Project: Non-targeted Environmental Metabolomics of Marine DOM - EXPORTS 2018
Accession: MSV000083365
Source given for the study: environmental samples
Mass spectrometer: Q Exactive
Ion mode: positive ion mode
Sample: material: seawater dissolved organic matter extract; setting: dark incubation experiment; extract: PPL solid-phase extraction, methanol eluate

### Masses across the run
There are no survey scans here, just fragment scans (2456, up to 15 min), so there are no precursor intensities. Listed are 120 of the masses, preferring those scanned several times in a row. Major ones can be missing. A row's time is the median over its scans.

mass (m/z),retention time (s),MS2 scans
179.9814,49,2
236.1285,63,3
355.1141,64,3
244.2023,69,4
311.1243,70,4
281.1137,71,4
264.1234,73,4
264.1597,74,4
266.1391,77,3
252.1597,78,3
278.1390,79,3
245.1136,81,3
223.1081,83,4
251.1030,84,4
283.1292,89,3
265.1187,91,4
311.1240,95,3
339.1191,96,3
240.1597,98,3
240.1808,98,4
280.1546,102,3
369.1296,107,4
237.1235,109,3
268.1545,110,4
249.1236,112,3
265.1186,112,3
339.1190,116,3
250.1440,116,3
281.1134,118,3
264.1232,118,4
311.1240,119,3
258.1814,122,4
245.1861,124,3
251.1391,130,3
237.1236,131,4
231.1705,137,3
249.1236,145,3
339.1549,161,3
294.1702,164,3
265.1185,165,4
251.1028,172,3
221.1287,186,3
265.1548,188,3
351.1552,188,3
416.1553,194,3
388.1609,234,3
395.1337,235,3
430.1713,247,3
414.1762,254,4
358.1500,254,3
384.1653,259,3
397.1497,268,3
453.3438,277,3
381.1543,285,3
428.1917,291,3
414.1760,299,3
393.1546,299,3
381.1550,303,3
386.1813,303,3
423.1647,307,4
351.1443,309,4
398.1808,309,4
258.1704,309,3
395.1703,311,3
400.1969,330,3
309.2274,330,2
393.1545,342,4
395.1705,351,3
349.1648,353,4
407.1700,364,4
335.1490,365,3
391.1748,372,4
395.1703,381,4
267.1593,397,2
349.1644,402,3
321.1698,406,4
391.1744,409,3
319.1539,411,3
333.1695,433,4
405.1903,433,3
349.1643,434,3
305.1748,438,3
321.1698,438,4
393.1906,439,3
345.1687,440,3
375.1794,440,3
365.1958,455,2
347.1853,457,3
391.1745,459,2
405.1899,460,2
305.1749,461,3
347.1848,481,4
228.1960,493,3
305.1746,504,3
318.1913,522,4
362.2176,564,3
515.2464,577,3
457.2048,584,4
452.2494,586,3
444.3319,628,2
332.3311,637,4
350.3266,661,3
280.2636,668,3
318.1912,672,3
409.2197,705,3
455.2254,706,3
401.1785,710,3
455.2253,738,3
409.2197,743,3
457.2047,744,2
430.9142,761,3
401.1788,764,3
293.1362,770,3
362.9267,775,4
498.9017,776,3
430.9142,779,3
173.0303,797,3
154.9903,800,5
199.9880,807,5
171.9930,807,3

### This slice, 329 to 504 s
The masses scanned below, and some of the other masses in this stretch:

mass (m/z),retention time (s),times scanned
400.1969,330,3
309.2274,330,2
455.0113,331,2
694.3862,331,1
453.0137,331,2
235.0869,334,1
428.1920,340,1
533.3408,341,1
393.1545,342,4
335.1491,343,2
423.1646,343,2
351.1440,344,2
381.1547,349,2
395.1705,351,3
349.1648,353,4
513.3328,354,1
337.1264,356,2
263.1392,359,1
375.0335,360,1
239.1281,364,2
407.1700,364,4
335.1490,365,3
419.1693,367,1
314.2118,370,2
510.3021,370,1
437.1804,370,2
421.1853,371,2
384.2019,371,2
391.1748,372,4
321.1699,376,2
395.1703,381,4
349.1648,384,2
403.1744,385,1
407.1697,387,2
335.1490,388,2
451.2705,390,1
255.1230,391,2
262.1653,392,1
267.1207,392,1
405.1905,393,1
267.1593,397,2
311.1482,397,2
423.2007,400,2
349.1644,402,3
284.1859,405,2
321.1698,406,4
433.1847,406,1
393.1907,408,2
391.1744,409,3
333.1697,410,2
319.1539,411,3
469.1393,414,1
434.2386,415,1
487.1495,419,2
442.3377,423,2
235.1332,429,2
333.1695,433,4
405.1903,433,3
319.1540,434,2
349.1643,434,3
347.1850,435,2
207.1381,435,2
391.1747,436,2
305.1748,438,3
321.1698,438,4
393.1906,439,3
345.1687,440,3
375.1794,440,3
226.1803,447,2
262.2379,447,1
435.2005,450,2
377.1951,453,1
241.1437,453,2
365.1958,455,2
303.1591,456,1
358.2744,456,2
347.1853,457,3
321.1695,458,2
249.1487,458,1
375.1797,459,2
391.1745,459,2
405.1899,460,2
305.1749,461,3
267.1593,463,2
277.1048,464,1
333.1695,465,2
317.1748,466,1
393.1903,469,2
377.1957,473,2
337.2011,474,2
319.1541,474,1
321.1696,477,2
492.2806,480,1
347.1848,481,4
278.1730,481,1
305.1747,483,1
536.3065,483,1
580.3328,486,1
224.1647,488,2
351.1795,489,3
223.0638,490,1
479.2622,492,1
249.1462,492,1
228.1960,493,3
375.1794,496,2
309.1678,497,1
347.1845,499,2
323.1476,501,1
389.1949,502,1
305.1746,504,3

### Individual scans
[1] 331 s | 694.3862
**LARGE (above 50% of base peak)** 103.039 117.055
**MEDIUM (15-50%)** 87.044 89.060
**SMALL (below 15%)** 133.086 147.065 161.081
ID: Assigned ions: 161.081 C7H13O4+, 133.086 C6H13O3+, 117.055 C5H9O3+, 103.039 C4H7O3+, 89.060 C4H9O2+, 87.044 C4H7O2+. Tentatively COC(=O)COCCOCCOCCOCCOCCOCCOCCOCCOCCOCCOCCOCCOCC(=O)O (C29H56O17, [M+NH4]+). Likely class: Carboxylic acids and derivatives.
Candidates for C29H56O17 [M+NH4]+, with the chance of each:
- COC(=O)COCCOCCOCCOCCOCCOCCOCCOCCOCCOCCOCCOCCOCC(=O)O (62%)
- something else (38%)

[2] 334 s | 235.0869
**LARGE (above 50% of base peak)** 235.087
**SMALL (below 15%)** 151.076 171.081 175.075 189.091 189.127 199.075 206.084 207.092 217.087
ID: Losses from the precursor: CO to 207.092. Likely formula C15H10N2O ([M+H]+, ion C15H11N2O+).

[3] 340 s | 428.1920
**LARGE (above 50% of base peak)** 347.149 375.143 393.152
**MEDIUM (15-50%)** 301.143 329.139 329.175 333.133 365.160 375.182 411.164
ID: Losses from the precursor: NH3 to 411.164. Likely formula C20H26O9 ([M+NH4]+, ion C20H30NO9+).

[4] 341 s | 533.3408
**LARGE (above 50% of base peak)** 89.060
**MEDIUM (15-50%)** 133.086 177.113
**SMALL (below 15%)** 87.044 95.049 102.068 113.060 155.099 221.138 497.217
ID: Low-mass fragments fit 133.086 C6H13O3+, 113.060 C6H9O2+, 95.049 C6H7O+, 89.060 C4H9O2+, 87.044 C4H7O2+. Possible markers: 133.086 (polyethylene glycol unit), 89.060 (polyethylene glycol unit).

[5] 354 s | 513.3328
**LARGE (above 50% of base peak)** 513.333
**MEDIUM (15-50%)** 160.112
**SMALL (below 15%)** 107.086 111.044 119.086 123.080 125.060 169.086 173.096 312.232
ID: Best ion formula, uncertain: C30H45N2O5+.

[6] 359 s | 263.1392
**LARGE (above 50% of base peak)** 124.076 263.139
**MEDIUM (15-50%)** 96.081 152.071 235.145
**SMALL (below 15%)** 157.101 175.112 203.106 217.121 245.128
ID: Losses from the precursor: H2O to 245.128, CO to 235.145. Low-mass fragments fit 157.101 C12H13+, 152.071 C8H10NO2+, 124.076 C7H10NO+, 96.081 C6H10N+. Formula candidates: C14H19N2O3+ 0.86.

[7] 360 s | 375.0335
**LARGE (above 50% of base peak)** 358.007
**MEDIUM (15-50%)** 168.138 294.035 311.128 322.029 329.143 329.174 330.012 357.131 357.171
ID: Losses from the precursor: NH3 to 358.007, CH3NO to 330.012. Low-mass fragments fit 168.138 C10H18NO+.

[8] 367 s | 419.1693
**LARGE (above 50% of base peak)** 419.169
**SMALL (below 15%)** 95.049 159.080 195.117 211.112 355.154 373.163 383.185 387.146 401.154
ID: Losses from the precursor: CH2O2 to 373.163, CH2O2 + H2O to 355.154. Best ion formula, uncertain: C22H27O8+. A better scan would help confirm this.

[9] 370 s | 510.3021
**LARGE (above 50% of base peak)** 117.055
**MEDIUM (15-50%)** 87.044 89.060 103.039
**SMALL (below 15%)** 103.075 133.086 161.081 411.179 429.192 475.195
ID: Low-mass fragments fit 133.086 C6H13O3+, 117.055 C5H9O3+, 103.039 C4H7O3+, 89.060 C4H9O2+, 87.044 C4H7O2+. Possible markers: 89.060 (polyethylene glycol unit).

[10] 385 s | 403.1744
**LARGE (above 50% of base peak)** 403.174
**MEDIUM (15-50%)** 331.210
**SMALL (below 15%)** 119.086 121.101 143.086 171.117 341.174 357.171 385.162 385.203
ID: Best ion formula, uncertain: C20H28NaO7+.
Candidates for C20H28O7 [M+Na]+, with the chance of each:
- Chaparrin, CC1=CC(O)C(O)C2(C)C1CC1OC(=O)CC3C(C)C(O)C4(O)OCC13C42 (10%)
- something else (90%)

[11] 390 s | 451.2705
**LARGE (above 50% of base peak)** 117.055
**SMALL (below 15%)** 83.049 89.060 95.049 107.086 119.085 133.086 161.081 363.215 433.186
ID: Low-mass fragments fit 161.081 C7H13O4+, 133.086 C6H13O3+, 117.055 C5H9O3+, 89.060 C4H9O2+, 83.049 C5H7O+. Formula candidates: C26H35N4O3+ 0.33; C25H39O7+ 0.09.

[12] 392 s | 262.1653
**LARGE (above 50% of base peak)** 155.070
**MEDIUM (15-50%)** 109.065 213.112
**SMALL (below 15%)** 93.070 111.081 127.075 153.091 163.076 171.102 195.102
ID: Fragment formulas: 213.112 C11H17O4+, 163.076 C10H11O2+, 153.091 C9H13O2+, 109.065 C7H9O+. Likely formula C12H20O5 ([M+NH4]+, ion C12H24NO5+). Some main peaks are unassigned, so the spectrum may be mixed.

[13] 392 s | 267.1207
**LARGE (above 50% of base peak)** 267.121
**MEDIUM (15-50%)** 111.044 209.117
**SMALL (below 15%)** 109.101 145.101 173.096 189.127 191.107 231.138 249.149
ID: Appears at about the same time as scan 12, and together they fit one molecule, C12H20O5, as [M+NH4]+ there and [M+Na]+ here. So this ion is probably C12H20NaO5+.

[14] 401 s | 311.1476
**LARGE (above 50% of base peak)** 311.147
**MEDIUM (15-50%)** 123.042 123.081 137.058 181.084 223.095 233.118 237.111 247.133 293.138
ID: Best ion formula, uncertain: C14H24NaO6+. A better scan would help confirm this.

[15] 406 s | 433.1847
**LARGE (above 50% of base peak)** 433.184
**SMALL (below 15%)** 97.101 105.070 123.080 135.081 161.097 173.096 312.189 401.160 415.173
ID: Losses from the precursor: H2O to 415.173. Best ion formula, uncertain: C23H29O8+. A better scan would help confirm this.

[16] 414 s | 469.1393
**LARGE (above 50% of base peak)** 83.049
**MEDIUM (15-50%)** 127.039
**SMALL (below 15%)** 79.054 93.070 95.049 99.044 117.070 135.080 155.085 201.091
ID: Low-mass fragments fit 127.039 C6H7O3+, 99.044 C5H7O2+, 93.070 C7H9+, 83.049 C5H7O+, 79.054 C6H7+. Formula candidates: C27H21N2O6+ 0.41.

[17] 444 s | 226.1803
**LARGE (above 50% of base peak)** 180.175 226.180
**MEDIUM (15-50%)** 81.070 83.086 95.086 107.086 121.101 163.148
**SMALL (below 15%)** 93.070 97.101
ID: Level 3: related to the [M+H-H2O]+ ion of Brassylic acid, O=C(O)CCCCCCCCCCCC(=O)O, with +HN -O (-0.9840 Da). Ion formula C13H24NO2+. Probably O replaced by NH (such as acid to amide); the site is not known. The formula is firmer than the structure.

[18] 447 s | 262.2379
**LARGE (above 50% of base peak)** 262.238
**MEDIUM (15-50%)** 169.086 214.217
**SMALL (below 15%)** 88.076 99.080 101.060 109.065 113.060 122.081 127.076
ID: Best ion formula, uncertain: C14H32NO3+.
Candidates for C14H32NO3 [M]+, with the chance of each:
- CCCCCCCCCC[N+](O)(CCO)CCO (in silico) (14%)
- something else (86%)

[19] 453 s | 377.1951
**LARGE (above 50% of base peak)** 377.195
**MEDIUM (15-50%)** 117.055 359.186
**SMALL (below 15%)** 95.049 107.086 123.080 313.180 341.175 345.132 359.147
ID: Losses from the precursor: H2O to 359.186, 2 H2O to 341.175, CH2O2 + H2O to 313.180. Likely formula C21H28O6 ([M+H]+, ion C21H29O6+). Likely class: Prenol lipids.

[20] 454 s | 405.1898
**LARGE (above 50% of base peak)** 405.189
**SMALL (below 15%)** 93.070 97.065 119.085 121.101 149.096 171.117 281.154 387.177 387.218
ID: Composition C22H29O7+; not identified further. A better scan would help confirm this.

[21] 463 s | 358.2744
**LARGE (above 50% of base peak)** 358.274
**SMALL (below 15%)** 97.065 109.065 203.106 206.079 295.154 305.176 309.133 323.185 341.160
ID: Low-mass fragments fit 109.065 C7H9O+, 97.065 C6H9O+.

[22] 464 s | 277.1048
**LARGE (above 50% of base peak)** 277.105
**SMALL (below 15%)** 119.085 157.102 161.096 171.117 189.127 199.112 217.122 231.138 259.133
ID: Assigned product ions: 161.096 C11H13O+, 119.085 C9H11+. Best ion formula, uncertain: C13H18NaO5+.

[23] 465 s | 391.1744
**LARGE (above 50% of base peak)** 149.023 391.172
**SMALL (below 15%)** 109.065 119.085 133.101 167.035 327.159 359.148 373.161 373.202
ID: Low-mass fragments fit 133.101 C10H13+. Formula candidates: C21H27O7+ 0.55. Top candidate: [M+H]+ of C21H26O7.

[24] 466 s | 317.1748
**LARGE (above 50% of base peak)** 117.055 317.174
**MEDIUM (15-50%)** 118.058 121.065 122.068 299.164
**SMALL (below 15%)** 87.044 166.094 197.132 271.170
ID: Losses from the precursor: H2O to 299.164, CH2O2 to 271.170. Fragment formulas: 299.164 C19H23O3+, 121.065 C8H9O+, 117.055 C5H9O3+. Likely formula C19H24O4 ([M+H]+, ion C19H25O4+).

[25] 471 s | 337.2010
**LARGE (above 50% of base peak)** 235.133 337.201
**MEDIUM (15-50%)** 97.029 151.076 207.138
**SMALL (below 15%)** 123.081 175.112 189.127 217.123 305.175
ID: Assigned product ions: 235.133 C14H19O3+, 207.138 C13H19O2+, 189.127 C13H17O+, 175.112 C12H15O+, 151.076 C9H11O2+, 97.029 C5H5O2+. Likely formula C19H28O5 ([M+H]+, ion C19H29O5+).

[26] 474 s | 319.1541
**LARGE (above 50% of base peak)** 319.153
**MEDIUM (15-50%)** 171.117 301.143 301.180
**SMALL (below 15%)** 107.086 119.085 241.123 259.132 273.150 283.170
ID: Losses from the precursor: H2O to 301.143, C2H4O2 to 259.132. Assigned product ions: 301.143 C18H21O4+, 171.117 C13H15+. Composition C18H23O5+; not identified further.

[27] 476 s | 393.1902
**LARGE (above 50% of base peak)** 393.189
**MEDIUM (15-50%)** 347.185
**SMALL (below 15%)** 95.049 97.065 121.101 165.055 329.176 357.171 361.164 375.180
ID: Losses from the precursor: H2O to 375.180, CH4O to 361.164, CH2O2 to 347.185. Fragment formulas: 375.180 C21H27O6+, 361.164 C20H25O6+, 347.185 C20H27O5+, 329.176 C20H25O4+, 165.055 C9H9O3+, 121.101 C9H13+. Likely formula C21H28O7 ([M+H]+, ion C21H29O7+).

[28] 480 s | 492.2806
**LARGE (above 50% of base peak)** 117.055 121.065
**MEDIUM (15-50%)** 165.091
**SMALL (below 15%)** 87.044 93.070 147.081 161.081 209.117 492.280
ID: Tentatively COC(=O)COCCOCCOCCOCCOCCOCCOCCOc1ccccc1 (C23H38O10, [M+NH4]+). Likely class: Phenol ethers.
Candidates for C23H38O10 [M+NH4]+, with the chance of each:
- COC(=O)COCCOCCOCCOCCOCCOCCOCCOc1ccccc1 (64%)
- O=C(O)CCOCCOCCOCCOCCOCCOCCOCCOc1ccccc1 (4%)
- something else (32%)

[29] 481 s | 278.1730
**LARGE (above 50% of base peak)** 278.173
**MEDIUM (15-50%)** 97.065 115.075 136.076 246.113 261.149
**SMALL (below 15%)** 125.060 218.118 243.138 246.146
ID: Low-mass fragments fit 125.060 C7H9O2+, 115.075 C6H11O2+, 97.065 C6H9O+.

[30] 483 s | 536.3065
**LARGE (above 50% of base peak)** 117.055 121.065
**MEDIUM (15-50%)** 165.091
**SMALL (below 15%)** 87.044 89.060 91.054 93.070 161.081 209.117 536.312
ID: Assigned product ions: 165.091 C10H13O2+, 161.081 C7H13O4+, 121.065 C8H9O+, 117.055 C5H9O3+. Tentatively COC(=O)COCCOCCOCCOCCOCCOCCOCCOCCOc1ccccc1 (C25H42O11, [M+NH4]+). Likely class: Phenol ethers.
Candidates for C25H42O11 [M+NH4]+, with the chance of each:
- COC(=O)COCCOCCOCCOCCOCCOCCOCCOCCOc1ccccc1 (57%)
- O=C(O)CCOCCOCCOCCOCCOCCOCCOCCOCCOc1ccccc1 (8%)
- something else (35%)

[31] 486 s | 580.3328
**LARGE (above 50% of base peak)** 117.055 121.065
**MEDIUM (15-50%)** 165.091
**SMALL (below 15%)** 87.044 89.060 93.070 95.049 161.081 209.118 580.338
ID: Tentatively COC(=O)COCCOCCOCCOCCOCCOCCOCCOCCOCCOc1ccccc1 (C27H46O12, [M+NH4]+). Likely class: Phenol ethers.
Candidates for C27H46O12 [M+NH4]+, with the chance of each:
- COC(=O)COCCOCCOCCOCCOCCOCCOCCOCCOCCOc1ccccc1 (57%)
- O=C(O)CCOCCOCCOCCOCCOCCOCCOCCOCCOCCOc1ccccc1 (6%)
- something else (37%)

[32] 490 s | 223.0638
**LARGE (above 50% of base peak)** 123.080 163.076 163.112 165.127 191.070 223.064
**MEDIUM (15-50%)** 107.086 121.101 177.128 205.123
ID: Low-mass fragments fit 107.086 C8H11+.

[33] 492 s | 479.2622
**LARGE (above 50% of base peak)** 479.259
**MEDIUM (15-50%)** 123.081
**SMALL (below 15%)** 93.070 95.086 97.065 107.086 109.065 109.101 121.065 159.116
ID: Likely formula C24H40O8 ([M+Na]+, ion C24H40NaO8+). Another ion of the same compound would help confirm this.

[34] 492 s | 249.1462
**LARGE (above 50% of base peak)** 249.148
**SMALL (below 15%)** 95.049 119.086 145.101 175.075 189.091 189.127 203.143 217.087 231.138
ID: Low-mass fragments fit 95.049 C6H7O+.

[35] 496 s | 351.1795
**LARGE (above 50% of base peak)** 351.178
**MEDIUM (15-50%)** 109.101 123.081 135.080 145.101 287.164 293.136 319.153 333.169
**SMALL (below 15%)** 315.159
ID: Losses from the precursor: H2O to 333.169, CH4O to 319.153, 2 H2O to 315.159, CH2O2 + H2O to 287.164. Best ion formula, uncertain: C19H27O6+. A better scan would help confirm this.

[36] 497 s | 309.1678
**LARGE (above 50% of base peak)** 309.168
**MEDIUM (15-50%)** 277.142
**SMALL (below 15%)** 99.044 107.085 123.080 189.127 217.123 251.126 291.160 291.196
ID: Losses from the precursor: CH4O to 277.142. Low-mass fragments fit 107.085 C8H11+, 99.044 C5H7O2+. Formula candidates: C15H26NaO5+ 0.22.

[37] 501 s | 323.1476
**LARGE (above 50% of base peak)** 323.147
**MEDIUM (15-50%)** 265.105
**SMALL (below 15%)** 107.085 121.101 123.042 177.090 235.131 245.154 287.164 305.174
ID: Losses from the precursor: C6H10O4 to 177.090. Best ion formula, uncertain: C15H24NaO6+. A better scan would help confirm this.

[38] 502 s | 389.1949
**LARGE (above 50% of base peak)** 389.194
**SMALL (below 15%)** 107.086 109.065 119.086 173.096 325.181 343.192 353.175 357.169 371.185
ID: Losses from the precursor: H2O to 371.185, CH4O to 357.169, 2 H2O to 353.175. Best ion formula, uncertain: C22H29O6+. A better scan would help confirm this.
Candidates for C22H28O6 [M+H]+, with the chance of each:
- Quassin, COC1=CC(C)C2CC3OC(=O)CC4C(C)=C(OC)C(=O)C(C2(C)C1=O)C34C (28%)
- COC1=CC(C)C2CC3OC(=O)C=C4C(C)C5OCOC5C(C43C)C2(C)C1=O (3%)
- COC1(C)C2(C(C)C)OC2C2OC23C2(C)CCC4=C(COC4=O)C2CC2OC213 (3%)
- something else (66%)

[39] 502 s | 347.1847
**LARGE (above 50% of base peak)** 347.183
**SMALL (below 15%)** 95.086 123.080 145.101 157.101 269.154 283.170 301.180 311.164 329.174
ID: Losses from the precursor: H2O to 329.174, 2 H2O to 311.164, CH2O2 to 301.180. Assigned ions: 311.164 C20H23O3+, 301.180 C19H25O3+, 283.170 C19H23O2+, 269.154 C18H21O2+, 157.101 C12H13+, 145.101 C11H13+. Best ion formula, uncertain: C20H27O5+.

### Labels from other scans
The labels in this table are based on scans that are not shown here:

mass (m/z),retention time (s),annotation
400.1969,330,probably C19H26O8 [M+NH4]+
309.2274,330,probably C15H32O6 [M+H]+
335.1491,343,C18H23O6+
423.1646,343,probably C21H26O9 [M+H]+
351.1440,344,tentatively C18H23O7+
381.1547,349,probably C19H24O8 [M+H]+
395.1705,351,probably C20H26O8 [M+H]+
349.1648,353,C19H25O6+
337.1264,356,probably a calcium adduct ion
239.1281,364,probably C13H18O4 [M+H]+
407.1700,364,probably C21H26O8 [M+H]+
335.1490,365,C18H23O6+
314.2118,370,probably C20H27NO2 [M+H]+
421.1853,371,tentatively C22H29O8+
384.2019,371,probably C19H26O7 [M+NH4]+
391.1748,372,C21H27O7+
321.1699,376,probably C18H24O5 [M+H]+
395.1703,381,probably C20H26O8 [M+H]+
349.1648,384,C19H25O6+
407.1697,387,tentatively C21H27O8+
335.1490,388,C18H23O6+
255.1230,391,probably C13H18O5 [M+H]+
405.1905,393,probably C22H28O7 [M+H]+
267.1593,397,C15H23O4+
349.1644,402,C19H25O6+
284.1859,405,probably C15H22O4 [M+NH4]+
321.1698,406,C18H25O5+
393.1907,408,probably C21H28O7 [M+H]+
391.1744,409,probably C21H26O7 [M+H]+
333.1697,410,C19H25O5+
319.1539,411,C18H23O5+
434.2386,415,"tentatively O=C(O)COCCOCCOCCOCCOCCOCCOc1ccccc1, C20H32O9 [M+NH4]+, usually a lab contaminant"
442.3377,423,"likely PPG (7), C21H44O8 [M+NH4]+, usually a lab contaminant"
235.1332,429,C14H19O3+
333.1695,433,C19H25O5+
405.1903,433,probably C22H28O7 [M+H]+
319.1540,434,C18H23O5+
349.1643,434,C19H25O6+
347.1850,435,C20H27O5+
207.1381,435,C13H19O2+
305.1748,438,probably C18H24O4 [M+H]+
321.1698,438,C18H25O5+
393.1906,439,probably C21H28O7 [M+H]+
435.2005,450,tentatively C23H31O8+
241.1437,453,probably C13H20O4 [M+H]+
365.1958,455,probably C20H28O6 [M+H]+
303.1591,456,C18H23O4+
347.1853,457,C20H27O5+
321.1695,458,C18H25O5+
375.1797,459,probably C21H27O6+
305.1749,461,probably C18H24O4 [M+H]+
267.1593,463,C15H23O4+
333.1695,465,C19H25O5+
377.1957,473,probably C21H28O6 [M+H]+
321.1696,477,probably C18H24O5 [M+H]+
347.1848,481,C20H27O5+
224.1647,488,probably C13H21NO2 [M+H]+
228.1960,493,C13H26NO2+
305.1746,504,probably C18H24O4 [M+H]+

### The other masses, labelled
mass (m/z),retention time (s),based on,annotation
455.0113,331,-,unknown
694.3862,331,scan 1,"tentatively COC(=O)COCCOCCOCCOCCOCCOCCOCCOCCOCCOCCOCCOCCOCC(=O)O, C29H56O17 [M+NH4]+, usually a lab contaminant"
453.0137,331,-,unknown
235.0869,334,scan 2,probably C15H10N2O [M+H]+
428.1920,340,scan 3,probably C20H26O9 [M+NH4]+
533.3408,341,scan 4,unknown
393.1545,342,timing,probably [M+H-H2O]+ of the molecule that gives 428.1920 (C20H26O9)
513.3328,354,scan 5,tentatively C30H45N2O5+
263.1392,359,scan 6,unknown
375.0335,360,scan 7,unknown
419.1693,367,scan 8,tentatively C22H27O8+
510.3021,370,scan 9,unknown
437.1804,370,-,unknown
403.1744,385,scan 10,tentatively C20H28NaO7+
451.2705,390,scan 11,unknown
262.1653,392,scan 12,probably C12H20O5 [M+NH4]+ (the spectrum may be mixed)
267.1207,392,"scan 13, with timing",probably [M+Na]+ of the molecule that gives 262.1653 (C12H20O5)
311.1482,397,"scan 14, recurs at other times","tentatively C14H24NaO6+ (perhaps background, or a peak's tail)"
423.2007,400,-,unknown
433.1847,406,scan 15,tentatively C23H29O8+
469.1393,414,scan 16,unknown
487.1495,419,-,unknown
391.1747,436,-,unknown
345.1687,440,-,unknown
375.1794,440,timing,probably [M+H-H2O]+ of the molecule that gives 393.1906 (C21H28O7)
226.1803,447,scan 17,C13H24NO2+
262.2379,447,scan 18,tentatively C14H32NO3+
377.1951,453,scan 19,probably C21H28O6 [M+H]+
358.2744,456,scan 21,unknown
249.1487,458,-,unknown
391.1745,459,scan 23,unknown
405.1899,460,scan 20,probably C22H29O7+
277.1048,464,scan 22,tentatively C13H18NaO5+
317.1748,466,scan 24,probably C19H24O4 [M+H]+
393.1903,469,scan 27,probably C21H28O7 [M+H]+
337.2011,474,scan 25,probably C19H28O5 [M+H]+
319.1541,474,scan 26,C18H23O5+
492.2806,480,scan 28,"tentatively COC(=O)COCCOCCOCCOCCOCCOCCOCCOc1ccccc1, C23H38O10 [M+NH4]+, usually a lab contaminant"
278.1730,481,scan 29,unknown
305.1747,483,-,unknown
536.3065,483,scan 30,"tentatively COC(=O)COCCOCCOCCOCCOCCOCCOCCOCCOc1ccccc1, C25H42O11 [M+NH4]+, usually a lab contaminant"
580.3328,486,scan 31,"tentatively COC(=O)COCCOCCOCCOCCOCCOCCOCCOCCOCCOc1ccccc1, C27H46O12 [M+NH4]+, usually a lab contaminant"
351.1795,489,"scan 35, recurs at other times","tentatively C19H27O6+ (perhaps background, or a peak's tail)"
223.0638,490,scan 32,unknown
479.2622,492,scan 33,probably C24H40O8 [M+Na]+
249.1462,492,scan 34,unknown
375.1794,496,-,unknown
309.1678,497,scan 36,unknown
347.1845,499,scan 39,tentatively C20H27O5+
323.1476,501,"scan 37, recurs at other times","tentatively C15H24NaO6+ (perhaps background, or a peak's tail)"
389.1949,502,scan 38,tentatively C22H29O6+

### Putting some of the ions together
- At 340 s, 2 masses probably come from one molecule, C20H26O9: 428.1920 [M+NH4]+ and 393.1545 [M+H-H2O]+.
- At 392 s, 2 masses probably come from one molecule, C12H20O5: 262.1653 [M+NH4]+ and 267.1207 [M+Na]+.
- At 439 s, 2 masses probably come from one molecule, C21H28O7: 393.1906 [M+H]+ and 375.1794 [M+H-H2O]+.